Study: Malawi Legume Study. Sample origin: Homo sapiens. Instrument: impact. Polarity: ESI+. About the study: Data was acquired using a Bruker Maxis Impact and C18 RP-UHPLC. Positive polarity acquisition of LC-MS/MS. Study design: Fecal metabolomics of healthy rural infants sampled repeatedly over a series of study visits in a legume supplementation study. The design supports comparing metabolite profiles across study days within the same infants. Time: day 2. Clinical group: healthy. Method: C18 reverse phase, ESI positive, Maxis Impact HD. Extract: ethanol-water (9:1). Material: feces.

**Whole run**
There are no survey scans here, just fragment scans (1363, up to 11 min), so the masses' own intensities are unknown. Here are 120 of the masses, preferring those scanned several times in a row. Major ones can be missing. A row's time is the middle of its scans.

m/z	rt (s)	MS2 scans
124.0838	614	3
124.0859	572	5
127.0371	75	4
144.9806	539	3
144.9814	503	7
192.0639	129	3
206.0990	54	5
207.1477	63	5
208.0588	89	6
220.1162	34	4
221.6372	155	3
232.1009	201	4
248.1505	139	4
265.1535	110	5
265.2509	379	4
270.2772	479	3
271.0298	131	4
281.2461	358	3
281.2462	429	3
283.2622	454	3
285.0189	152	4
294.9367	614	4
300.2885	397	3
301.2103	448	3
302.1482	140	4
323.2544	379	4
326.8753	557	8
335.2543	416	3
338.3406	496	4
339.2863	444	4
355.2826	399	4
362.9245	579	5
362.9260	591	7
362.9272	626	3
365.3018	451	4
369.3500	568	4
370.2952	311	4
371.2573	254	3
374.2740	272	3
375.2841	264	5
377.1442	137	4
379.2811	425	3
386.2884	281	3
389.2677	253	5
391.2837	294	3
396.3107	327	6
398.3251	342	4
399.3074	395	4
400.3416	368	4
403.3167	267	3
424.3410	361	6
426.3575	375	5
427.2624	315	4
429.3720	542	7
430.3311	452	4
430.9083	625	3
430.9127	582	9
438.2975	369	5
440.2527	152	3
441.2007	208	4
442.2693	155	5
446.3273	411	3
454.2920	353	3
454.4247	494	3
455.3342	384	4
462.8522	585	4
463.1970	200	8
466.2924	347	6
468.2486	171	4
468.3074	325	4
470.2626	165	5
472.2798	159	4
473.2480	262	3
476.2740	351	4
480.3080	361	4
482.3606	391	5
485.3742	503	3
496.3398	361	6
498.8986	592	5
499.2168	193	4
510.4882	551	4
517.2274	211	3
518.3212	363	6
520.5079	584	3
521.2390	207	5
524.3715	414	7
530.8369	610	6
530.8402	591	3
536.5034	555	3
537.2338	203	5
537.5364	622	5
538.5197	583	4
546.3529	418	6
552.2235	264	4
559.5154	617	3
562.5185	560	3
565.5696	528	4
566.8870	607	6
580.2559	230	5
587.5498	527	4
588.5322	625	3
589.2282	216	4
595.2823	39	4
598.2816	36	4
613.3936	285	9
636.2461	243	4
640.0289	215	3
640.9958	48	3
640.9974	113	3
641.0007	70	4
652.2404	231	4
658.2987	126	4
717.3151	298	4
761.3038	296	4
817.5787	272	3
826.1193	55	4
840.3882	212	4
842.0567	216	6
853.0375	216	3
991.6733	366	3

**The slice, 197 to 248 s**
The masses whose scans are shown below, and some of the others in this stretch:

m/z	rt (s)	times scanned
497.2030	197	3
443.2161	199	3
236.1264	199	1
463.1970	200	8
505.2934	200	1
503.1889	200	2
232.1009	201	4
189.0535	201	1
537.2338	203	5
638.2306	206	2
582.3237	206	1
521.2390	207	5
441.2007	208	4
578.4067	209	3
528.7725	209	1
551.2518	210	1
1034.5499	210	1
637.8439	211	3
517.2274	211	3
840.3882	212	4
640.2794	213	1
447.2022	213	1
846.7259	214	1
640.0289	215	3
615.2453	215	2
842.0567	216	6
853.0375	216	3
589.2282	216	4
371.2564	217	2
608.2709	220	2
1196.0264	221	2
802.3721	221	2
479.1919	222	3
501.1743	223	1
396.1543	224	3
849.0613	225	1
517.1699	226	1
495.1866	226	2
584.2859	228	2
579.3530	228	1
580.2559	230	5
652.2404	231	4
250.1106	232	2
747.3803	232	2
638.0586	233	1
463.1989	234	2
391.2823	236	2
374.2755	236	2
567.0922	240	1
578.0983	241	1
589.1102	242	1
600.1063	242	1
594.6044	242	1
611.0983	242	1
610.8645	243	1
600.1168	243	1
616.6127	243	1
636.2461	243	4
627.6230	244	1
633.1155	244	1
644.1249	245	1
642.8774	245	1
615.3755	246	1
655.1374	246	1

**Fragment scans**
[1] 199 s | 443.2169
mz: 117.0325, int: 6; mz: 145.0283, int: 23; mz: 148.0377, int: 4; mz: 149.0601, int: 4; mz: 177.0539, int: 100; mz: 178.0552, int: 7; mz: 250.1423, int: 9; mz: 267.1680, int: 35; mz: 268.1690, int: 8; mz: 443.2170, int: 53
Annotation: The ion is C24H31N2O6+. Likely class: Cinnamic acids and derivatives.
Fragment ions:
117.0325 C8H5O+
145.0283 C9H5O2+
148.0377 C8H6NO2+
149.0601 C9H9O2+
177.0539 C10H9O3+
250.1423 C14H20NO3+
267.1680 C14H23N2O3+
443.2170 C24H31N2O6+ (precursor)

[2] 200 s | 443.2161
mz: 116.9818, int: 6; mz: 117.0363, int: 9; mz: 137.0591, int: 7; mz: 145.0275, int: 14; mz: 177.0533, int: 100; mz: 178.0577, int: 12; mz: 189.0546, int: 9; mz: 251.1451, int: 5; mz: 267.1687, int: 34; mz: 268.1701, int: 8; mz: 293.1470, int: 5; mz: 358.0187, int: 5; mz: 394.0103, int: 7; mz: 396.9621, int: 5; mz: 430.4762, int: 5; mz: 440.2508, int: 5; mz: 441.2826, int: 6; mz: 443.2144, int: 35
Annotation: The ion is C24H31N2O6+.
Fragment ions:
116.9818 C3HO5+
137.0591 C8H9O2+
145.0275 C9H5O2+
177.0533 C10H9O3+
189.0546 C11H9O3+
267.1687 C14H23N2O3+
293.1470 C15H21N2O4+
443.2144 C24H31N2O6+ (precursor)

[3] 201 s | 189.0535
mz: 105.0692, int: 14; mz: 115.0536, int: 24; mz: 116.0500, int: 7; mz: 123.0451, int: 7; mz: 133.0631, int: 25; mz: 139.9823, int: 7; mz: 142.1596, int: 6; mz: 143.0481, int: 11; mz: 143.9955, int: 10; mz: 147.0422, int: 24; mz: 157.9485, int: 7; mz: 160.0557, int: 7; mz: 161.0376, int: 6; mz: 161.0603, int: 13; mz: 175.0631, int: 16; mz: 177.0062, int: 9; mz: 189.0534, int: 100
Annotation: Ion C11H9O3+, likely [M+H]+ of C11H8O3; structure open.
Fragment ions:
105.0692 C8H9+
115.0536 C9H7+
133.0631 C9H9O+
143.0481 C10H7O+
147.0422 C9H7O2+
189.0534 C11H9O3+ (precursor)
Structure candidates for C11H8O3 [M+H]+, most likely first:
1-methyl-3aH-furo[2,3-b][1]benzofuran-2-one, CC1=C2c3ccccc3OC2OC1=O: 0.05
2-Methoxy-1,4-naphthoquinone, COC1=CC(=O)c2ccccc2C1=O: 0.04
7-Methyljuglone, Cc1cc(O)c2c(c1)C(=O)C=CC2=O: 0.03
something else: 0.88

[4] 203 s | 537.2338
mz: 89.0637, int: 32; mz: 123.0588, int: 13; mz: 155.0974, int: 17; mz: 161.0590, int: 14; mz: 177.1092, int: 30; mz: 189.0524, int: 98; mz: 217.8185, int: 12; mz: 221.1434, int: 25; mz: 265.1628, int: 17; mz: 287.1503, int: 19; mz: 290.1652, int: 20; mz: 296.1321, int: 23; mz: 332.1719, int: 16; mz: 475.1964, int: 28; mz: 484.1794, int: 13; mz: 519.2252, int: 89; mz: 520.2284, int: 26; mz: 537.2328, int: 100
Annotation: Formula C26H29FN8O4 ([M+H]+), rings plus double bonds: 16. No structure assigned.
Fragment ions:
123.0588 C8H8F+
155.0974 C8H12FN2+
221.1434 C13H18FN2+
475.1964 C24H24FN8O2+
519.2252 C26H28FN8O3+
537.2328 C26H30FN8O4+ (precursor)

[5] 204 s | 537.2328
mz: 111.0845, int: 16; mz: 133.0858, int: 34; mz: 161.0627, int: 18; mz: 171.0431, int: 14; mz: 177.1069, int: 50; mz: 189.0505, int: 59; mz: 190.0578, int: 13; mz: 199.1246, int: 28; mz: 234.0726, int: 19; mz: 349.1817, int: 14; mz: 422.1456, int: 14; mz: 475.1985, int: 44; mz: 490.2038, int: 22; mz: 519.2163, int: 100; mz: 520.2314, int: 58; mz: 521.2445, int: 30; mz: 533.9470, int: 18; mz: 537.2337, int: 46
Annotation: By mass alone: 133.0858 C6H13O3+.

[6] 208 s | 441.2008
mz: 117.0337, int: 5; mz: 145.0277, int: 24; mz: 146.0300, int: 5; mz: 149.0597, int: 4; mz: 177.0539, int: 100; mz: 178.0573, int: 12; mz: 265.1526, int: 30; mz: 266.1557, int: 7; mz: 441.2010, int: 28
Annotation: Neutral formula C24H28N2O6 ([M+H]+); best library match Diferuloyl putrescine, SMILES COc1cc(C=CC(=O)NCCCCNC(=O)C=Cc2ccc(O)c(OC)c2)ccc1O.
Fragment ions:
117.0337 C8H5O+
145.0277 C9H5O2+
149.0597 C9H9O2+ from *C=Cc1ccc(O)c(OC)c1
177.0539 C10H9O3+ feruloyl acylium
265.1526 C14H21N2O3+ from *NCCCCNC(=O)C=Cc1ccc(O)c(OC)c1
441.2010 C24H29N2O6+ (precursor)

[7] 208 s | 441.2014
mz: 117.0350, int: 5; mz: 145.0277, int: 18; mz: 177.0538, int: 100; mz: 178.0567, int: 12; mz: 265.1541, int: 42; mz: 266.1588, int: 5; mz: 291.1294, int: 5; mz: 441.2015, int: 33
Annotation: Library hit: Diferuloyl putrescine; C24H28N2O6; [M+H]+; COc1cc(C=CC(=O)NCCCCNC(=O)C=Cc2ccc(O)c(OC)c2)ccc1O.
Fragment ions:
145.0277 C9H5O2+
177.0538 C10H9O3+ feruloyl acylium
265.1541 C14H21N2O3+ from *NCCCCNC(=O)C=Cc1ccc(O)c(OC)c1
441.2015 C24H29N2O6+ (precursor)

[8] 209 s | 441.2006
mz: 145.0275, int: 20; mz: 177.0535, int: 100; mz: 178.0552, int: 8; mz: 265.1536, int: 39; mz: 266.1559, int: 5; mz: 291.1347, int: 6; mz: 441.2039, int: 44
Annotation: [M+H]+ of Diferuloyl putrescine (C24H28N2O6); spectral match. COc1cc(C=CC(=O)NCCCCNC(=O)C=Cc2ccc(O)c(OC)c2)ccc1O.
Fragment ions:
145.0275 C9H5O2+
177.0535 C10H9O3+ feruloyl acylium
265.1536 C14H21N2O3+ from *NCCCCNC(=O)C=Cc1ccc(O)c(OC)c1
291.1347 C20H19O2+
441.2039 C24H29N2O6+ (precursor)

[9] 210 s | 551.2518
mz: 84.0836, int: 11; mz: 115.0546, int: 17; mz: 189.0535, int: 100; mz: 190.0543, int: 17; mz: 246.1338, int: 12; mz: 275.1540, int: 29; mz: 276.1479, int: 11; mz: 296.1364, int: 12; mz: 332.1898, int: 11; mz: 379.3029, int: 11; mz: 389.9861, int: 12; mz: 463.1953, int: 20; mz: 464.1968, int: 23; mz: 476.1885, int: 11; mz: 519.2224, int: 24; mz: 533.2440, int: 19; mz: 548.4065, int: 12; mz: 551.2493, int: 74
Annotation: Losses from the precursor: CH4O to 519.2224. By mass alone: 115.0546 C9H7+.

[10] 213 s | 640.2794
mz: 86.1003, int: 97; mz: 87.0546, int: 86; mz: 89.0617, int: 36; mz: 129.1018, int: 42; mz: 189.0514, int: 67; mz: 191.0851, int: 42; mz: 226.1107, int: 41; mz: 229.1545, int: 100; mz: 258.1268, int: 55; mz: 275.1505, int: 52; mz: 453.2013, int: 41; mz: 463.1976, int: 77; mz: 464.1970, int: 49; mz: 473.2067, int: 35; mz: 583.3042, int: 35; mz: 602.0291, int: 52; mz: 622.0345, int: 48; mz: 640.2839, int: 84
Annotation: By mass alone: 87.0546 C3H7N2O+.

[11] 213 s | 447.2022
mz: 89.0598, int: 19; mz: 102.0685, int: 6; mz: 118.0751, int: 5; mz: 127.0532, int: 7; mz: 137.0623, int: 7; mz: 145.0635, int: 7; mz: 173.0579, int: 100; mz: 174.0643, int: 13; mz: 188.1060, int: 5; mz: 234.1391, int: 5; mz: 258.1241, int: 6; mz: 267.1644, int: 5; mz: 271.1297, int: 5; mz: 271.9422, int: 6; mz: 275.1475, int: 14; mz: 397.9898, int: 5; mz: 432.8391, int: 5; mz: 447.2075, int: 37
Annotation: By mass alone: 127.0532 C10H7+, 89.0598 C4H9O2+.

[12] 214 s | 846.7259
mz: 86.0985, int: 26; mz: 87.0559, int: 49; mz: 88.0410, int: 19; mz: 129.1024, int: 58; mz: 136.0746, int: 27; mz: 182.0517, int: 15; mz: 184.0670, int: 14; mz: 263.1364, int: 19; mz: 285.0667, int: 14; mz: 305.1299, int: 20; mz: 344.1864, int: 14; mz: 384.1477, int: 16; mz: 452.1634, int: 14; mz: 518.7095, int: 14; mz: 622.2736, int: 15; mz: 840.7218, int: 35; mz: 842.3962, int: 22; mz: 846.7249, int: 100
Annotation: By mass alone: 129.1024 C6H13N2O+, 87.0559 C3H7N2O+.

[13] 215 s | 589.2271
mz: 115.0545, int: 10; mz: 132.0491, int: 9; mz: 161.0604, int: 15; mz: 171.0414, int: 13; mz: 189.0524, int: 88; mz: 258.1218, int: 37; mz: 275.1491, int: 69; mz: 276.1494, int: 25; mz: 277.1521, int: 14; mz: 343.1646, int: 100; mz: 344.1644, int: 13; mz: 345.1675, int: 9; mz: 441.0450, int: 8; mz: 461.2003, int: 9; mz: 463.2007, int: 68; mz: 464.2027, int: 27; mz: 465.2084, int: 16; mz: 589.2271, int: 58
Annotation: By mass alone: 115.0545 C9H7+.

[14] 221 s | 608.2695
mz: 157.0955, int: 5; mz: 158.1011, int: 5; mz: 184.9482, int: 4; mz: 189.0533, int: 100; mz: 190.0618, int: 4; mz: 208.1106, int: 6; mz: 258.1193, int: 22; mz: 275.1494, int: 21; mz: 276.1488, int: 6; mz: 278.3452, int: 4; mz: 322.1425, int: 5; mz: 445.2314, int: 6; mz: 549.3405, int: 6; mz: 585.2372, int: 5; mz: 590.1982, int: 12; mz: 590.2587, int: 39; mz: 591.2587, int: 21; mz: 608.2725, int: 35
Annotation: Losses from the precursor: H2O to 590.2587.

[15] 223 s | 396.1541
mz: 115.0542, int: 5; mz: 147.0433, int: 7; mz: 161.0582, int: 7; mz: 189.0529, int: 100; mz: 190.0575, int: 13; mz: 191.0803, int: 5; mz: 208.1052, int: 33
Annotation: Ion C21H22N3O5+, likely [M+H]+ of C21H21N3O5; structure open.
Fragment ions:
115.0542 C9H7+
147.0433 C9H7O2+
161.0582 C10H9O2+
189.0529 C11H9O3+
191.0803 C10H11N2O2+

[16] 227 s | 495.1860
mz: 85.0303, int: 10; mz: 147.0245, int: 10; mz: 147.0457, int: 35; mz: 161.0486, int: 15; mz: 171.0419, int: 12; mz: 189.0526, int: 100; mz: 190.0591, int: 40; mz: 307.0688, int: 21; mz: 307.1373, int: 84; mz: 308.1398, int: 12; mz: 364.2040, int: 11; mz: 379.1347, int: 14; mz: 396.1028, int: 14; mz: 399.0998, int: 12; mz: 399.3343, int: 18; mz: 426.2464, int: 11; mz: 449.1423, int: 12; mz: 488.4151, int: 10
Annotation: Losses from the precursor: C2H6O to 449.1423.

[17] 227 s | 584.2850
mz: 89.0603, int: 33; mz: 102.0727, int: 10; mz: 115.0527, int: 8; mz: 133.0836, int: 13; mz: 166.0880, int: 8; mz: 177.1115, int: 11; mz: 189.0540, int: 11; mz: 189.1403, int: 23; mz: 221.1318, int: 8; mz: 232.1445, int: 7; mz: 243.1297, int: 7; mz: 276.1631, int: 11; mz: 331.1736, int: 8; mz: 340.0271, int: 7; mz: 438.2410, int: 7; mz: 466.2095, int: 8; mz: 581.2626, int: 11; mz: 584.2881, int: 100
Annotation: By mass alone: 89.0603 C4H9O2+.

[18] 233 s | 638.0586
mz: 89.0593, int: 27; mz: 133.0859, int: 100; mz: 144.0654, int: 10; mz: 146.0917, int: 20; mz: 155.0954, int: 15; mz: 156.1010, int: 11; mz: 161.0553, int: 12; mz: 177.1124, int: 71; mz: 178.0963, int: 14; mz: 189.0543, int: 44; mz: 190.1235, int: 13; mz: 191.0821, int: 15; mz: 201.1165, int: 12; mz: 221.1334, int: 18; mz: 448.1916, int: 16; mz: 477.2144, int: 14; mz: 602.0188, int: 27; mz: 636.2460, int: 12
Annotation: By mass alone: 144.0654 C6H10NO3+, 133.0859 C6H13O3+, 89.0593 C4H9O2+.

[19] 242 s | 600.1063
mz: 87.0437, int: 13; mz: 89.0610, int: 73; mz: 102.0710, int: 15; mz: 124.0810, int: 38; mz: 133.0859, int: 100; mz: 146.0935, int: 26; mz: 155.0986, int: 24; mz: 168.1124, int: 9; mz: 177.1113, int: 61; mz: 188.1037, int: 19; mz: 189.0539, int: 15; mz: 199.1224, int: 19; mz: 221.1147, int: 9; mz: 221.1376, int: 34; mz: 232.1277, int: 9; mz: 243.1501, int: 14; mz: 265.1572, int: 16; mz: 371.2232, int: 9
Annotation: By mass alone: 133.0859 C6H13O3+, 87.0437 C4H7O2+.

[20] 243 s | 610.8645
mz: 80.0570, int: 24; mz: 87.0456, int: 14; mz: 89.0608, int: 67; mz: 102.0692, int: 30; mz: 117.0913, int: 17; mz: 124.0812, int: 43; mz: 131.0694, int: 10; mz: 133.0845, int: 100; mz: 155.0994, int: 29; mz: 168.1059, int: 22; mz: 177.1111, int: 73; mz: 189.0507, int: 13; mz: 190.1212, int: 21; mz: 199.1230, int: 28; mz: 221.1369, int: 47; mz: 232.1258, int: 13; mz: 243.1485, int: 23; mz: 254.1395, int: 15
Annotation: By mass alone: 117.0913 C6H13O2+.

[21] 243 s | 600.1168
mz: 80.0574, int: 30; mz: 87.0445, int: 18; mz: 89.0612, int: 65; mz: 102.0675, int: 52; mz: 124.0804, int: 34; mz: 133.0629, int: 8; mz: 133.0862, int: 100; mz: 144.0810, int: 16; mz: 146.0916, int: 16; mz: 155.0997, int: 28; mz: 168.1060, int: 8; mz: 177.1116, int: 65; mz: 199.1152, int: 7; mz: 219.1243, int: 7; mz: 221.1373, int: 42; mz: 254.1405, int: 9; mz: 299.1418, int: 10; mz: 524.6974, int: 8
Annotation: By mass alone: 144.0810 C10H10N+, 87.0445 C4H7O2+.

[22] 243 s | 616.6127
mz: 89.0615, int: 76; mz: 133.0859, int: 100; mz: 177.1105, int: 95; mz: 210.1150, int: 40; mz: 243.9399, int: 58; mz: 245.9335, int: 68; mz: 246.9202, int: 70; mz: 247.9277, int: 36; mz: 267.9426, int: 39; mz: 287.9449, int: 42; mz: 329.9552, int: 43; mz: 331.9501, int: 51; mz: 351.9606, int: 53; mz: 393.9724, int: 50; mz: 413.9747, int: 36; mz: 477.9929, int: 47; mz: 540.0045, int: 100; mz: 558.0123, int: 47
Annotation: Reads as inorganic or metal-containing ion. This scan alone may not settle the call.

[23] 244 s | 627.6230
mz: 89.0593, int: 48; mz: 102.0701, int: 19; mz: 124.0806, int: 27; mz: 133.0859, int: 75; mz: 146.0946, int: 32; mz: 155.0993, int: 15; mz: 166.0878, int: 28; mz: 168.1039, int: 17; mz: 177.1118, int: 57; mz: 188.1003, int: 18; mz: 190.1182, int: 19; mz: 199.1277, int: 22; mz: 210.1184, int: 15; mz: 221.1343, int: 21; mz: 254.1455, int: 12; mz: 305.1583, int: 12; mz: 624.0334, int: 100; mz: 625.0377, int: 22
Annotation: By mass alone: 133.0859 C6H13O3+, 89.0593 C4H9O2+.

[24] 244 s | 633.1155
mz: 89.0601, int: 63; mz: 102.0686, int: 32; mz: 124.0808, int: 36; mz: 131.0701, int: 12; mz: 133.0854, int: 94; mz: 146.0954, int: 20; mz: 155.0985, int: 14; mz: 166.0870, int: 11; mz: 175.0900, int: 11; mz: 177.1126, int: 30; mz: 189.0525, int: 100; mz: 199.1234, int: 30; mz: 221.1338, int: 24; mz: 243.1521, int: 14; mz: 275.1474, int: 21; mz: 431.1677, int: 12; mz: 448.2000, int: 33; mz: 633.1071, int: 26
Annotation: By mass alone: 146.0954 C10H12N+, 131.0701 C6H11O3+, 89.0601 C4H9O2+.

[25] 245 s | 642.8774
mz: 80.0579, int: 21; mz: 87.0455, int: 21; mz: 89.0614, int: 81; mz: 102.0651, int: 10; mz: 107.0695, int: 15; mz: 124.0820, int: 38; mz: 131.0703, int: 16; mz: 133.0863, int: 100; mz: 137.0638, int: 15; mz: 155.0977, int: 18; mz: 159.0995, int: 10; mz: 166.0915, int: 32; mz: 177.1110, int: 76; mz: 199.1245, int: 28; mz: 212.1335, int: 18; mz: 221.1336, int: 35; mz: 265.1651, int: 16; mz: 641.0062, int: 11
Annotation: By mass alone: 131.0703 C6H11O3+, 107.0695 C4H11O3+, 102.0651 C3H8N3O+.

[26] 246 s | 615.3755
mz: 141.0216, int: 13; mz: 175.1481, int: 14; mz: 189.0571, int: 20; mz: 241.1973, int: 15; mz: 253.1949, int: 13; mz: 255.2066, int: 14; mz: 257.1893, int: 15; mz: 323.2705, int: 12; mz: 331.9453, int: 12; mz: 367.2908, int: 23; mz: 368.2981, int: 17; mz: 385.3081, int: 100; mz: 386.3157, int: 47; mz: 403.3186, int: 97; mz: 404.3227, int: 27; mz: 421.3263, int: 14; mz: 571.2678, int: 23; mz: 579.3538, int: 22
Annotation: Ion C32H55O11+, likely [M+H]+ of C32H54O11; structure open. This scan alone may not settle the call.
Fragment ions:
175.1481 C13H19+
253.1949 C19H25+
257.1893 C18H25O+
323.2705 C24H35+
385.3081 C26H41O2+
386.3157 C26H42O2+•
403.3186 C26H43O3+
421.3263 C26H45O4+
579.3538 C32H51O9+

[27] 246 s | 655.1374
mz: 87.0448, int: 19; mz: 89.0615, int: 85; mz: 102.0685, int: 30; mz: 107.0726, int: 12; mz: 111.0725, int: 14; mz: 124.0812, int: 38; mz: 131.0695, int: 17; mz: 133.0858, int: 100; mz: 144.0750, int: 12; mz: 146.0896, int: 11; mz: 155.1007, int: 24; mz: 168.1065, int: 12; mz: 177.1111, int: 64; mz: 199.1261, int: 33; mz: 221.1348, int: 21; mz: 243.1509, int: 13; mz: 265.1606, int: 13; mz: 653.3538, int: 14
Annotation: By mass alone: 144.0750 C5H10N3O2+, 133.0858 C6H13O3+.

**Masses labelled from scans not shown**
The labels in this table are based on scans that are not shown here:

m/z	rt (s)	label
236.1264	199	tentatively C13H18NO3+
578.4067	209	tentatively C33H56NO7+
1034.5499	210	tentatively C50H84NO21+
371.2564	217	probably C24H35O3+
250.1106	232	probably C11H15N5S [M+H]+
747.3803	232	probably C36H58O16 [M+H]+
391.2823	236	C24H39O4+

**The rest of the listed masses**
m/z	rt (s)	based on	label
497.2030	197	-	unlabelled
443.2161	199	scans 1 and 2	C24H31N2O6+
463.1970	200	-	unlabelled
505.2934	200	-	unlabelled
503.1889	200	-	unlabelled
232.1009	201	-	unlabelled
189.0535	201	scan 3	probably C11H8O3 [M+H]+
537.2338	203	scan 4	probably C26H29FN8O4 [M+H]+
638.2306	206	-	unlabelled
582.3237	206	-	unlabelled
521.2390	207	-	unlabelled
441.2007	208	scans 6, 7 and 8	putatively Diferuloyl putrescine, C24H28N2O6 [M+H]+
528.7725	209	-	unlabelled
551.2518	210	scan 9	unlabelled
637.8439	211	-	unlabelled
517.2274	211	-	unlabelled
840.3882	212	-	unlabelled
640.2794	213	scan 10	unlabelled
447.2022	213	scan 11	unlabelled
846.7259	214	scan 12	unlabelled
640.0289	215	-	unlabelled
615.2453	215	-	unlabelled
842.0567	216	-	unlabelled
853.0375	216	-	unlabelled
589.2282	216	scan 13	unlabelled
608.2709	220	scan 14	unlabelled
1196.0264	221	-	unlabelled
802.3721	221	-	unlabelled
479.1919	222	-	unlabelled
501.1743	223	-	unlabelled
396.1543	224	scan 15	probably C21H21N3O5 [M+H]+
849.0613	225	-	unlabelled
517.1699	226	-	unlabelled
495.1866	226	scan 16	unlabelled
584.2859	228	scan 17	unlabelled
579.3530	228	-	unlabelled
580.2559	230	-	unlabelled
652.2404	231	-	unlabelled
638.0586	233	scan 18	unlabelled
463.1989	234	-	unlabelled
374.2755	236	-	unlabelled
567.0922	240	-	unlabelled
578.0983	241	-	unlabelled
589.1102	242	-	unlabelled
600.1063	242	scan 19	unlabelled
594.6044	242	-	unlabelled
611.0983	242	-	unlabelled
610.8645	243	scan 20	unlabelled
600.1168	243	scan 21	unlabelled
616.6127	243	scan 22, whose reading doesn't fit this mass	unlabelled
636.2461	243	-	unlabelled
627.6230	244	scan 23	unlabelled
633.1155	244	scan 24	unlabelled
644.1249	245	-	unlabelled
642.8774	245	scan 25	unlabelled
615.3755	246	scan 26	probably C32H54O11 [M+H]+
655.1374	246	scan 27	unlabelled